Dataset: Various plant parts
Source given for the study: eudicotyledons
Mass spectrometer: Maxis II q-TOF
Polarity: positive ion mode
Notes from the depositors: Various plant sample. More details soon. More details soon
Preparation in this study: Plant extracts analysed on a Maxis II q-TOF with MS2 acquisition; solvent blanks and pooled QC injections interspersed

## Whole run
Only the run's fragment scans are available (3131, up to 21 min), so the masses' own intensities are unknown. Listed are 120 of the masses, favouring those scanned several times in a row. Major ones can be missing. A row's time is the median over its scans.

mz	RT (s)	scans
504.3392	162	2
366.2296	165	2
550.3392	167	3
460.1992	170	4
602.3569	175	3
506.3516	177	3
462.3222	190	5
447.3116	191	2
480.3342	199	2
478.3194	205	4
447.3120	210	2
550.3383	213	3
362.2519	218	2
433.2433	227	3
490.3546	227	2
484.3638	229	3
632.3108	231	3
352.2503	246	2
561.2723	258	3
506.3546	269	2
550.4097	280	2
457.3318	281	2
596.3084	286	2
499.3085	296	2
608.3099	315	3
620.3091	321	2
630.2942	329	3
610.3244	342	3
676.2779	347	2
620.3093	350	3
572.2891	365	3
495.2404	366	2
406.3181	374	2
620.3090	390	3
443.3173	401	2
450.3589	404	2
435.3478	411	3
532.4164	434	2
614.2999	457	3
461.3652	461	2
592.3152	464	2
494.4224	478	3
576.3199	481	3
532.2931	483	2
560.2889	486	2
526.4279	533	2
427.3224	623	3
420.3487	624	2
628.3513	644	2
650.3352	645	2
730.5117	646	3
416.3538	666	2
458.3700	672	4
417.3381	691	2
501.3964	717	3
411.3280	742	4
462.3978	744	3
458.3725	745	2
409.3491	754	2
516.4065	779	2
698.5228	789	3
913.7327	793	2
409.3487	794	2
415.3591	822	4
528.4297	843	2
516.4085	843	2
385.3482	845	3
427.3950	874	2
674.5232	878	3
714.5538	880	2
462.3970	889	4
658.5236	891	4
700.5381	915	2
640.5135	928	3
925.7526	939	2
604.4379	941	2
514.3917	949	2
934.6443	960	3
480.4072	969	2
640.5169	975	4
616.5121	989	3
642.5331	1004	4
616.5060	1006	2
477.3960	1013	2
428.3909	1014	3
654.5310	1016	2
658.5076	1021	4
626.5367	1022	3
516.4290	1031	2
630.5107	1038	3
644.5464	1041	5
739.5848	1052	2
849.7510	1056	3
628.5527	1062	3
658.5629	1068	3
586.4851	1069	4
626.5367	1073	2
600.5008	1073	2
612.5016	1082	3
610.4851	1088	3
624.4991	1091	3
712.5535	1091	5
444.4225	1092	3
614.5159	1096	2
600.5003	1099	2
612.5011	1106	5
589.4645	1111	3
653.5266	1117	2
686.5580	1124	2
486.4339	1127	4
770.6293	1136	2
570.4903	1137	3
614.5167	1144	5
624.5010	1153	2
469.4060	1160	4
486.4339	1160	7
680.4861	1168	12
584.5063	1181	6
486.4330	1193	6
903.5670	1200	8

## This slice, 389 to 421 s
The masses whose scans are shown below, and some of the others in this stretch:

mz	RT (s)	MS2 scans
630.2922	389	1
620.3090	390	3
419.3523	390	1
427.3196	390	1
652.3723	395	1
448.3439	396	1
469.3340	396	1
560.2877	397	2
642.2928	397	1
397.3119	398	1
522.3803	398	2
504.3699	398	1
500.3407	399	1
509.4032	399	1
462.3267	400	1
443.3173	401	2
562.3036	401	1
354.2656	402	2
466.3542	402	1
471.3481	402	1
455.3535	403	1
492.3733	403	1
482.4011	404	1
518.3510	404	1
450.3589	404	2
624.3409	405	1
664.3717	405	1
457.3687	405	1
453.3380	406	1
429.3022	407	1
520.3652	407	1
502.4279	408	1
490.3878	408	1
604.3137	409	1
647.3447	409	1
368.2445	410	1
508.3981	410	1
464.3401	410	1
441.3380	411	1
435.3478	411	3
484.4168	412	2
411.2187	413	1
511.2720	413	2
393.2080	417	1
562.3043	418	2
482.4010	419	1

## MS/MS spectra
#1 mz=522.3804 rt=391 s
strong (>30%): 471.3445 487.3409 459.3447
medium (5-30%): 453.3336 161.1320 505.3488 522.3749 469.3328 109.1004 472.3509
Neutral losses: H2O + NH3 to 487.3409. Assigned ions: 487.3409 C30H47O5+, 469.3328 C30H45O4+, 459.3447 C29H47O4+. C30H52NO6+; most likely C30H48O6 as [M+NH4]+. No structure assigned. Confidence 0.92.

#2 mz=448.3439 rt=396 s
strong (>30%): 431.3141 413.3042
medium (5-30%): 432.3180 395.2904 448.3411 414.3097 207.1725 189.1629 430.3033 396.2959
Neutral losses: NH3 to 431.3141, H2O + NH3 to 413.3042. C27H46NO4+; most likely C27H42O4 as [M+NH4]+. No structure assigned. This scan alone may not settle the call. Confidence 0.83.

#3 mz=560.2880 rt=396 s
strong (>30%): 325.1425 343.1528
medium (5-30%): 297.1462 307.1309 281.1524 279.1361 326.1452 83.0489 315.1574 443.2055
Fragments: 343.1528 C20H23O5+, 325.1425 C20H21O4+, 281.1524 C19H21O2+. C30H42NO9+; most likely C30H38O9 as [M+NH4]+. No structure assigned. Confidence 0.96.

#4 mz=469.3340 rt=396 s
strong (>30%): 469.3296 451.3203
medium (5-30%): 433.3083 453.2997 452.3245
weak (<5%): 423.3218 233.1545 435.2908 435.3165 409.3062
Assigned ions: 453.2997 C29H41O4+, 451.3203 C30H43O3+, 433.3083 C30H41O2+, 233.1545 C15H21O2+. Composition C30H45O4+; not identified further. Confidence 0.99.

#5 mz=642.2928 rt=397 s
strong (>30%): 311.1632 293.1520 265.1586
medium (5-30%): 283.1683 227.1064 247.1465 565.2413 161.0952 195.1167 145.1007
Composition C32H45NNaO11+; not identified further. This ion alone may not settle the call. Confidence 0.90.

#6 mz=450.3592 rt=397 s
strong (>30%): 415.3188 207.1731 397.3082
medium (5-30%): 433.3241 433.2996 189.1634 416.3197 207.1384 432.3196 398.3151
Peaks explained: 415.3188 C27H43O3+, 397.3082 C27H41O2+, 207.1731 C14H23O+, 207.1384 C13H19O2+. C27H48NO4+; most likely C27H44O4 as [M+NH4]+. No structure assigned. Confidence 0.94.

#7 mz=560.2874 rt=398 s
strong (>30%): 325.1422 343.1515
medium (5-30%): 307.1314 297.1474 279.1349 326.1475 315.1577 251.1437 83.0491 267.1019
Fragments: 325.1422 C20H21O4+, 307.1314 C20H19O3+, 297.1474 C19H21O3+. C30H42NO9+; most likely C30H38O9 as [M+NH4]+. No structure assigned. Confidence 0.96.

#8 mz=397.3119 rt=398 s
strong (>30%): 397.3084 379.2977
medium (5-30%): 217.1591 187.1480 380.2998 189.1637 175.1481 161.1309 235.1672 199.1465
Ion formula probably C27H41O2+. This scan alone may not settle the call. Confidence 0.80.

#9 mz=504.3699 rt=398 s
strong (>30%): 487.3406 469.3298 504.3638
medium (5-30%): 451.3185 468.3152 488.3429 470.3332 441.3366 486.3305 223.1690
C30H50NO5+; most likely C30H46O5 as [M+NH4]+. No structure assigned. Confidence 0.96.

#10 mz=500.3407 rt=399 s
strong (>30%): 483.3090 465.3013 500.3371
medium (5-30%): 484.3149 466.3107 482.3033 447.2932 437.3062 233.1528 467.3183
Assigned ions: 483.3090 C30H43O5+, 465.3013 C30H41O4+, 437.3062 C29H41O3+, 233.1528 C15H21O2+. C30H46NO5+; most likely C30H42O5 as [M+NH4]+. No structure assigned. Confidence 0.92.

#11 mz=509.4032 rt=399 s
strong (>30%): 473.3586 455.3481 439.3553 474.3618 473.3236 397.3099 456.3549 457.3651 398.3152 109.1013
Neutral losses: H2O + NH3 to 474.3618. Ion formula probably C30H54NO5+. The selected precursor is its M+1 isotope peak.

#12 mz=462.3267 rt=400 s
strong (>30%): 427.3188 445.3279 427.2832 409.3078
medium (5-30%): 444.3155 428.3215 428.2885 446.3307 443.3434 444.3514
Neutral losses: H2O to 444.3155. Formula: undetermined. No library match.

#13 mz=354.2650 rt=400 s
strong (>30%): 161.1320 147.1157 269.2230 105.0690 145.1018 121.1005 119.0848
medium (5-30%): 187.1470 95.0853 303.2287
Assigned ions: 145.1018 C11H13+, 105.0690 C8H9+. Composition C20H36NO4+; not identified further. Confidence 0.98.

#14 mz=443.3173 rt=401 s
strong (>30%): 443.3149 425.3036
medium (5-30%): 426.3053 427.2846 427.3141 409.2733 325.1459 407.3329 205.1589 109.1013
Assigned ions: 427.2846 C27H39O4+, 425.3036 C28H41O3+, 409.2733 C27H37O3+, 205.1589 C14H21O+. Composition C28H43O4+; not identified further. Confidence 0.93.

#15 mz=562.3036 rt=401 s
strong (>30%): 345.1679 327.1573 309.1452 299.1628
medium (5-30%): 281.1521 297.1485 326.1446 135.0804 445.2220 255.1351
Peaks explained: 345.1679 C20H25O5+, 327.1573 C20H23O4+, 326.1446 C12H24NO9+, 299.1628 C19H23O3+, 297.1485 C19H21O3+, 281.1521 C19H21O2+. Ion formula probably C30H44NO9+. Confidence 0.59.

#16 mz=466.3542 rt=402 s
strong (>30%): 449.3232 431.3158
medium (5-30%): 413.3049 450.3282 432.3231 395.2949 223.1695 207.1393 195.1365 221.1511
Neutral losses: H2O + NH3 to 431.3158. Ion formula probably C27H48NO5+. This ion alone may not settle the call.

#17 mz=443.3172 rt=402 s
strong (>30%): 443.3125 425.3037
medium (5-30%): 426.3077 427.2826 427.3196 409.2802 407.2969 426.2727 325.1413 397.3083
Neutral losses: H2O to 425.3037. Assigned product ions: 427.2826 C27H39O4+, 425.3037 C28H41O3+, 407.2969 C28H39O2+, 397.3083 C27H41O2+. Ion formula probably C28H43O4+. Confidence 0.70.

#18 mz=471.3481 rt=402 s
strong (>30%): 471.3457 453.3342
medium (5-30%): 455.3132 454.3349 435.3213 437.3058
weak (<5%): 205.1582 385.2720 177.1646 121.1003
Assigned product ions: 455.3132 C29H43O4+, 453.3342 C30H45O3+, 437.3058 C29H41O3+. Composition C30H47O4+; not identified further. Confidence 0.98.
Structure candidates for C30H46O4 [M+H]+, most likely first: 12% enoxolone, CC1(C(=O)O)CCC2(C)CCC3(C)C(=CC(=O)C4C5(C)CCC(O)C(C)(C)C5CCC43C)C2C1 | 88% not listed

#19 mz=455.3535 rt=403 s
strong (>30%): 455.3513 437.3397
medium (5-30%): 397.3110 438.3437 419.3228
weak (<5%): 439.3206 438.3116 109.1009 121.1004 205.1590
Fragment formulas: 439.3206 C29H43O3+, 437.3397 C30H45O2+, 397.3110 C27H41O2+, 109.1009 C8H13+. Composition C30H47O3+; not identified further. Confidence 1.00.

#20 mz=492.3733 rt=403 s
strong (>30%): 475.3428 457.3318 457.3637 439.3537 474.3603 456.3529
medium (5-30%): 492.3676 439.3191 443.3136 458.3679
Neutral losses: NH3 to 475.3428, H2O to 474.3603. Ion formula probably C29H50NO5+. This ion alone may not settle the call. Confidence 0.65.

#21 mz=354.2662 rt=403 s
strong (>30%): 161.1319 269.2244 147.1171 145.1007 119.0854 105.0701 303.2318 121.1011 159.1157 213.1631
Fragments: 147.1171 C11H15+, 145.1007 C11H13+, 119.0854 C9H11+. Composition C20H36NO4+; not identified further. Confidence 0.98.

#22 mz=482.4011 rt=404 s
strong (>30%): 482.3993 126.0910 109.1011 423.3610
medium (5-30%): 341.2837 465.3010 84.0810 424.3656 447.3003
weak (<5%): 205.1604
Ranked ion formulas (unconfirmed): C32H52NO2+ 0.73. If right, neutral C32H51NO2, [M+H]+. Assuming C32H52NO2+: fragments: 423.3610 C30H47O+, 341.2837 C24H37O+, 126.0910 C7H12NO+, 109.1011 C8H13+, 84.0810 C5H10N+. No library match.

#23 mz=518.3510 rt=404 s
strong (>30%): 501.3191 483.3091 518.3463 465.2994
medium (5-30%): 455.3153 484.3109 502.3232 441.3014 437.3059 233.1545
Fragments: 501.3191 C30H45O6+, 483.3091 C30H43O5+, 465.2994 C30H41O4+, 455.3153 C29H43O4+. C30H48NO6+; most likely C30H44O6 as [M+NH4]+. No structure assigned. Confidence 0.93.

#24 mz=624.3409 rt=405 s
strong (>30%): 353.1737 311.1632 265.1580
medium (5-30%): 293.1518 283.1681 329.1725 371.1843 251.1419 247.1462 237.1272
Assigned ions: 311.1632 C20H23O3+, 265.1580 C19H21O+. C32H50NO11+; most likely C32H46O11 as [M+NH4]+. No structure assigned. Confidence 0.81. Class: Prenol lipids.

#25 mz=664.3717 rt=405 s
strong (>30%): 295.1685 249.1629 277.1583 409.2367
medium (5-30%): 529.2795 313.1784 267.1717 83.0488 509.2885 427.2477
Fragments: 295.1685 C20H23O2+, 249.1629 C19H21+. Ion formula probably C35H54NO11+. Confidence 0.58.

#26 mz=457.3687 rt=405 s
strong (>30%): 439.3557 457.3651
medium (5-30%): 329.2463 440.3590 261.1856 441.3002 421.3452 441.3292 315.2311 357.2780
Fragment formulas: 439.3557 C30H47O2+, 421.3452 C30H45O+, 357.2780 C24H37O2+, 329.2463 C22H33O2+, 315.2311 C21H31O2+, 261.1856 C17H25O2+. Composition C30H49O3+; not identified further. Confidence 0.99.

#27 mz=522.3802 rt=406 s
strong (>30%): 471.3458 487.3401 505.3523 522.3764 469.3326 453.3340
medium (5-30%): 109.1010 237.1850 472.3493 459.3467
Neutral losses: NH3 to 505.3523, H2O + NH3 to 487.3401. Fragment formulas: 505.3523 C30H49O6+, 487.3401 C30H47O5+, 469.3326 C30H45O4+, 459.3467 C29H47O4+, 237.1850 C15H25O2+, 109.1010 C8H13+. Composition C30H52NO6+; not identified further. Confidence 0.97.

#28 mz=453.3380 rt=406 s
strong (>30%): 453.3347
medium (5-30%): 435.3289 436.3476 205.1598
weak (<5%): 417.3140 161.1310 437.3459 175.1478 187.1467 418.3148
Neutral losses: 2 H2O to 417.3140. Assigned product ions: 417.3140 C30H41O+, 205.1598 C14H21O+. Composition C30H45O3+; not identified further.

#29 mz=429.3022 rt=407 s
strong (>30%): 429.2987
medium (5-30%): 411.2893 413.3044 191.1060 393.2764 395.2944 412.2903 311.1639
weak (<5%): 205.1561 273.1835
Peaks explained: 411.2893 C27H39O3+, 393.2764 C27H37O2+, 191.1060 C12H15O2+. Composition C27H41O4+; not identified further. Confidence 0.97.

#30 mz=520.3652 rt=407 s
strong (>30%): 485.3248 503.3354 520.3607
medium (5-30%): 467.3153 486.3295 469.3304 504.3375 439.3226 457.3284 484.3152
Peaks explained: 503.3354 C30H47O6+, 485.3248 C30H45O5+, 467.3153 C30H43O4+, 439.3226 C29H43O3+. C30H50NO6+; most likely C30H46O6 as [M+NH4]+. No structure assigned. Confidence 0.95.

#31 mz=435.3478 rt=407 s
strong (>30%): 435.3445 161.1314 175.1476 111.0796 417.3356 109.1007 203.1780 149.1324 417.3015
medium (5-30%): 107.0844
Neutral losses: H2O to 417.3356. Assigned ions: 417.3356 C27H45O3+, 111.0796 C7H11O+, 109.1007 C8H13+. Composition C27H47O4+; not identified further.

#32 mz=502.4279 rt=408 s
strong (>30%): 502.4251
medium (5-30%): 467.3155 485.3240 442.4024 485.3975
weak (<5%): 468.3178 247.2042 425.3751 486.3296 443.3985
Neutral losses: NH3 to 485.3975. Ion formula probably C32H56NO3+. This ion alone may not settle the call.

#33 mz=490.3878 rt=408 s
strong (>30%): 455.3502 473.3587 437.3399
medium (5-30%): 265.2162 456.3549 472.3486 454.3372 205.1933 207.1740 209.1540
Assigned product ions: 455.3502 C30H47O3+, 437.3399 C30H45O2+, 265.2162 C17H29O2+. C30H52NO4+; most likely C30H48O4 as [M+NH4]+. No structure assigned. Confidence 0.96.

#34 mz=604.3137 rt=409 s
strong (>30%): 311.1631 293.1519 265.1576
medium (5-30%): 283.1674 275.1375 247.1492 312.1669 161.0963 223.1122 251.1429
Assigned ions: 311.1631 C20H23O3+, 293.1519 C20H21O2+, 265.1576 C19H21O+, 247.1492 C19H19+. C32H46NO10+; most likely C32H42O10 as [M+NH4]+. No structure assigned. Confidence 0.99. Class: Prenol lipids.

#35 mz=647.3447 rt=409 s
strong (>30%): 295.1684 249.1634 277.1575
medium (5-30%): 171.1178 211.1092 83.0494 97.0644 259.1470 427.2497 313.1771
Peaks explained: 295.1684 C20H23O2+, 249.1634 C19H21+. Ion formula probably C35H51O11+. Confidence 0.85.

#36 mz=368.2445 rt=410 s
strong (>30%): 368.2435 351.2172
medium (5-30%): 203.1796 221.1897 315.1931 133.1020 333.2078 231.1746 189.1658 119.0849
Composition C20H34NO5+; not identified further. Confidence 0.97.

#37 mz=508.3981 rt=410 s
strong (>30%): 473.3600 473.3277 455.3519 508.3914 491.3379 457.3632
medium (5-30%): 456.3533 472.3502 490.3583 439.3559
Neutral losses: H2O + NH3 to 473.3600. Ion formula probably C30H54NO5+. This scan alone may not settle the call.

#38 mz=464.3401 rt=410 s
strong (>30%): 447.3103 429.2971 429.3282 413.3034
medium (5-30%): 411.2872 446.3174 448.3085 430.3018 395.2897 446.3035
Neutral losses: NH3 to 447.3103. Peaks explained: 447.3103 C27H43O5+, 411.2872 C27H39O3+. Ion formula probably C27H46NO5+.

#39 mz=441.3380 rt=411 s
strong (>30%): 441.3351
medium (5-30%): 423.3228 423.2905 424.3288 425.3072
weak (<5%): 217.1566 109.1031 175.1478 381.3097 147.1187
Ion formula probably C29H45O3+.

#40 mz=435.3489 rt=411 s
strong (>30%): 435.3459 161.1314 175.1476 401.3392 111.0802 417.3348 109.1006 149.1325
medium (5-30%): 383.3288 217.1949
Neutral losses: H2O to 417.3348. Assigned product ions: 417.3348 C27H45O3+, 217.1949 C16H25+, 111.0802 C7H11O+, 109.1006 C8H13+. Composition C27H47O4+; not identified further. Confidence 1.00.

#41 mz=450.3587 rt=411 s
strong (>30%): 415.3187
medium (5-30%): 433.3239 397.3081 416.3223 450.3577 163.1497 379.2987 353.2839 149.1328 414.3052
Fragments: 415.3187 C27H43O3+, 397.3081 C27H41O2+. C27H48NO4+; most likely C27H44O4 as [M+NH4]+. No structure assigned. Confidence 0.96.

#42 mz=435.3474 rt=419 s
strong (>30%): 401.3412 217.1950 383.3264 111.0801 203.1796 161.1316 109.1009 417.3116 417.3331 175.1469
Neutral losses: H2O to 417.3331. Low-mass fragments fit 109.1009 C8H13+. Formula: undetermined. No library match.

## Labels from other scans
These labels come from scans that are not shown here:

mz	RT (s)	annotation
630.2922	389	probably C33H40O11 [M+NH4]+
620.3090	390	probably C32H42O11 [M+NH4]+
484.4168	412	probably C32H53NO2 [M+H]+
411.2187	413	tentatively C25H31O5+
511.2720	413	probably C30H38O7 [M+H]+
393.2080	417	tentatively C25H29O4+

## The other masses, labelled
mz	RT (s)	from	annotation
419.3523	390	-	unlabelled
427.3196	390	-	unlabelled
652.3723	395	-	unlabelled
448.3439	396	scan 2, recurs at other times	probably C27H42O4 [M+NH4]+ (perhaps background, or a peak's tail)
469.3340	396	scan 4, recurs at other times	C30H45O4+ (perhaps background, or a peak's tail)
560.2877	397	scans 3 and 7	probably C30H38O9 [M+NH4]+
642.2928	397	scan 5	probably C32H45NNaO11+
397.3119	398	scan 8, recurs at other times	tentatively C27H41O2+ (perhaps background, or a peak's tail)
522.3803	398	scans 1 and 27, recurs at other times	probably C30H48O6 [M+NH4]+ (perhaps background, or a peak's tail)
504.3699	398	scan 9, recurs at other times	probably C30H46O5 [M+NH4]+ (perhaps background, or a peak's tail)
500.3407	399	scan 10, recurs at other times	probably C30H42O5 [M+NH4]+ (perhaps background, or a peak's tail)
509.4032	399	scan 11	perhaps an isotope peak of C30H54NO5+
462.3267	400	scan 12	unlabelled
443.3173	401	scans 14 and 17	C28H43O4+
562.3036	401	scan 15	tentatively C30H44NO9+
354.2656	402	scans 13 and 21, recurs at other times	C20H36NO4+ (perhaps background, or a peak's tail)
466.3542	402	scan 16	tentatively C27H48NO5+
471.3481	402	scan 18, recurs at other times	C30H47O4+ (perhaps background, or a peak's tail)
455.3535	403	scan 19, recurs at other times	C30H47O3+ (perhaps background, or a peak's tail)
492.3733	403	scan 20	tentatively C29H50NO5+
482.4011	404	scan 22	unlabelled
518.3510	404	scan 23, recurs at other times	probably C30H44O6 [M+NH4]+ (perhaps background, or a peak's tail)
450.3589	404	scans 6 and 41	probably C27H44O4 [M+NH4]+
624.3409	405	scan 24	probably C32H46O11 [M+NH4]+
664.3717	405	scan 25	tentatively C35H54NO11+
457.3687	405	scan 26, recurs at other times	C30H49O3+ (perhaps background, or a peak's tail)
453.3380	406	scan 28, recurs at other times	probably C30H45O3+ (perhaps background, or a peak's tail)
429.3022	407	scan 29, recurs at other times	C27H41O4+ (perhaps background, or a peak's tail)
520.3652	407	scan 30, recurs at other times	probably C30H46O6 [M+NH4]+ (perhaps background, or a peak's tail)
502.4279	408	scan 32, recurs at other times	tentatively C32H56NO3+ (perhaps background, or a peak's tail)
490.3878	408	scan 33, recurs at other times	probably C30H48O4 [M+NH4]+ (perhaps background, or a peak's tail)
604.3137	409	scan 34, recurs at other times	probably C32H42O10 [M+NH4]+ (perhaps background, or a peak's tail)
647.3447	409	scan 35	tentatively C35H51O11+
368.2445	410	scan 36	C20H34NO5+
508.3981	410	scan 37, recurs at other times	tentatively C30H54NO5+ (perhaps background, or a peak's tail)
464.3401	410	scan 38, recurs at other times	tentatively C27H46NO5+ (perhaps background, or a peak's tail)
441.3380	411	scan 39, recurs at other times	tentatively C29H45O3+ (perhaps background, or a peak's tail)
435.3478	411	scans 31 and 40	probably C27H47O4+
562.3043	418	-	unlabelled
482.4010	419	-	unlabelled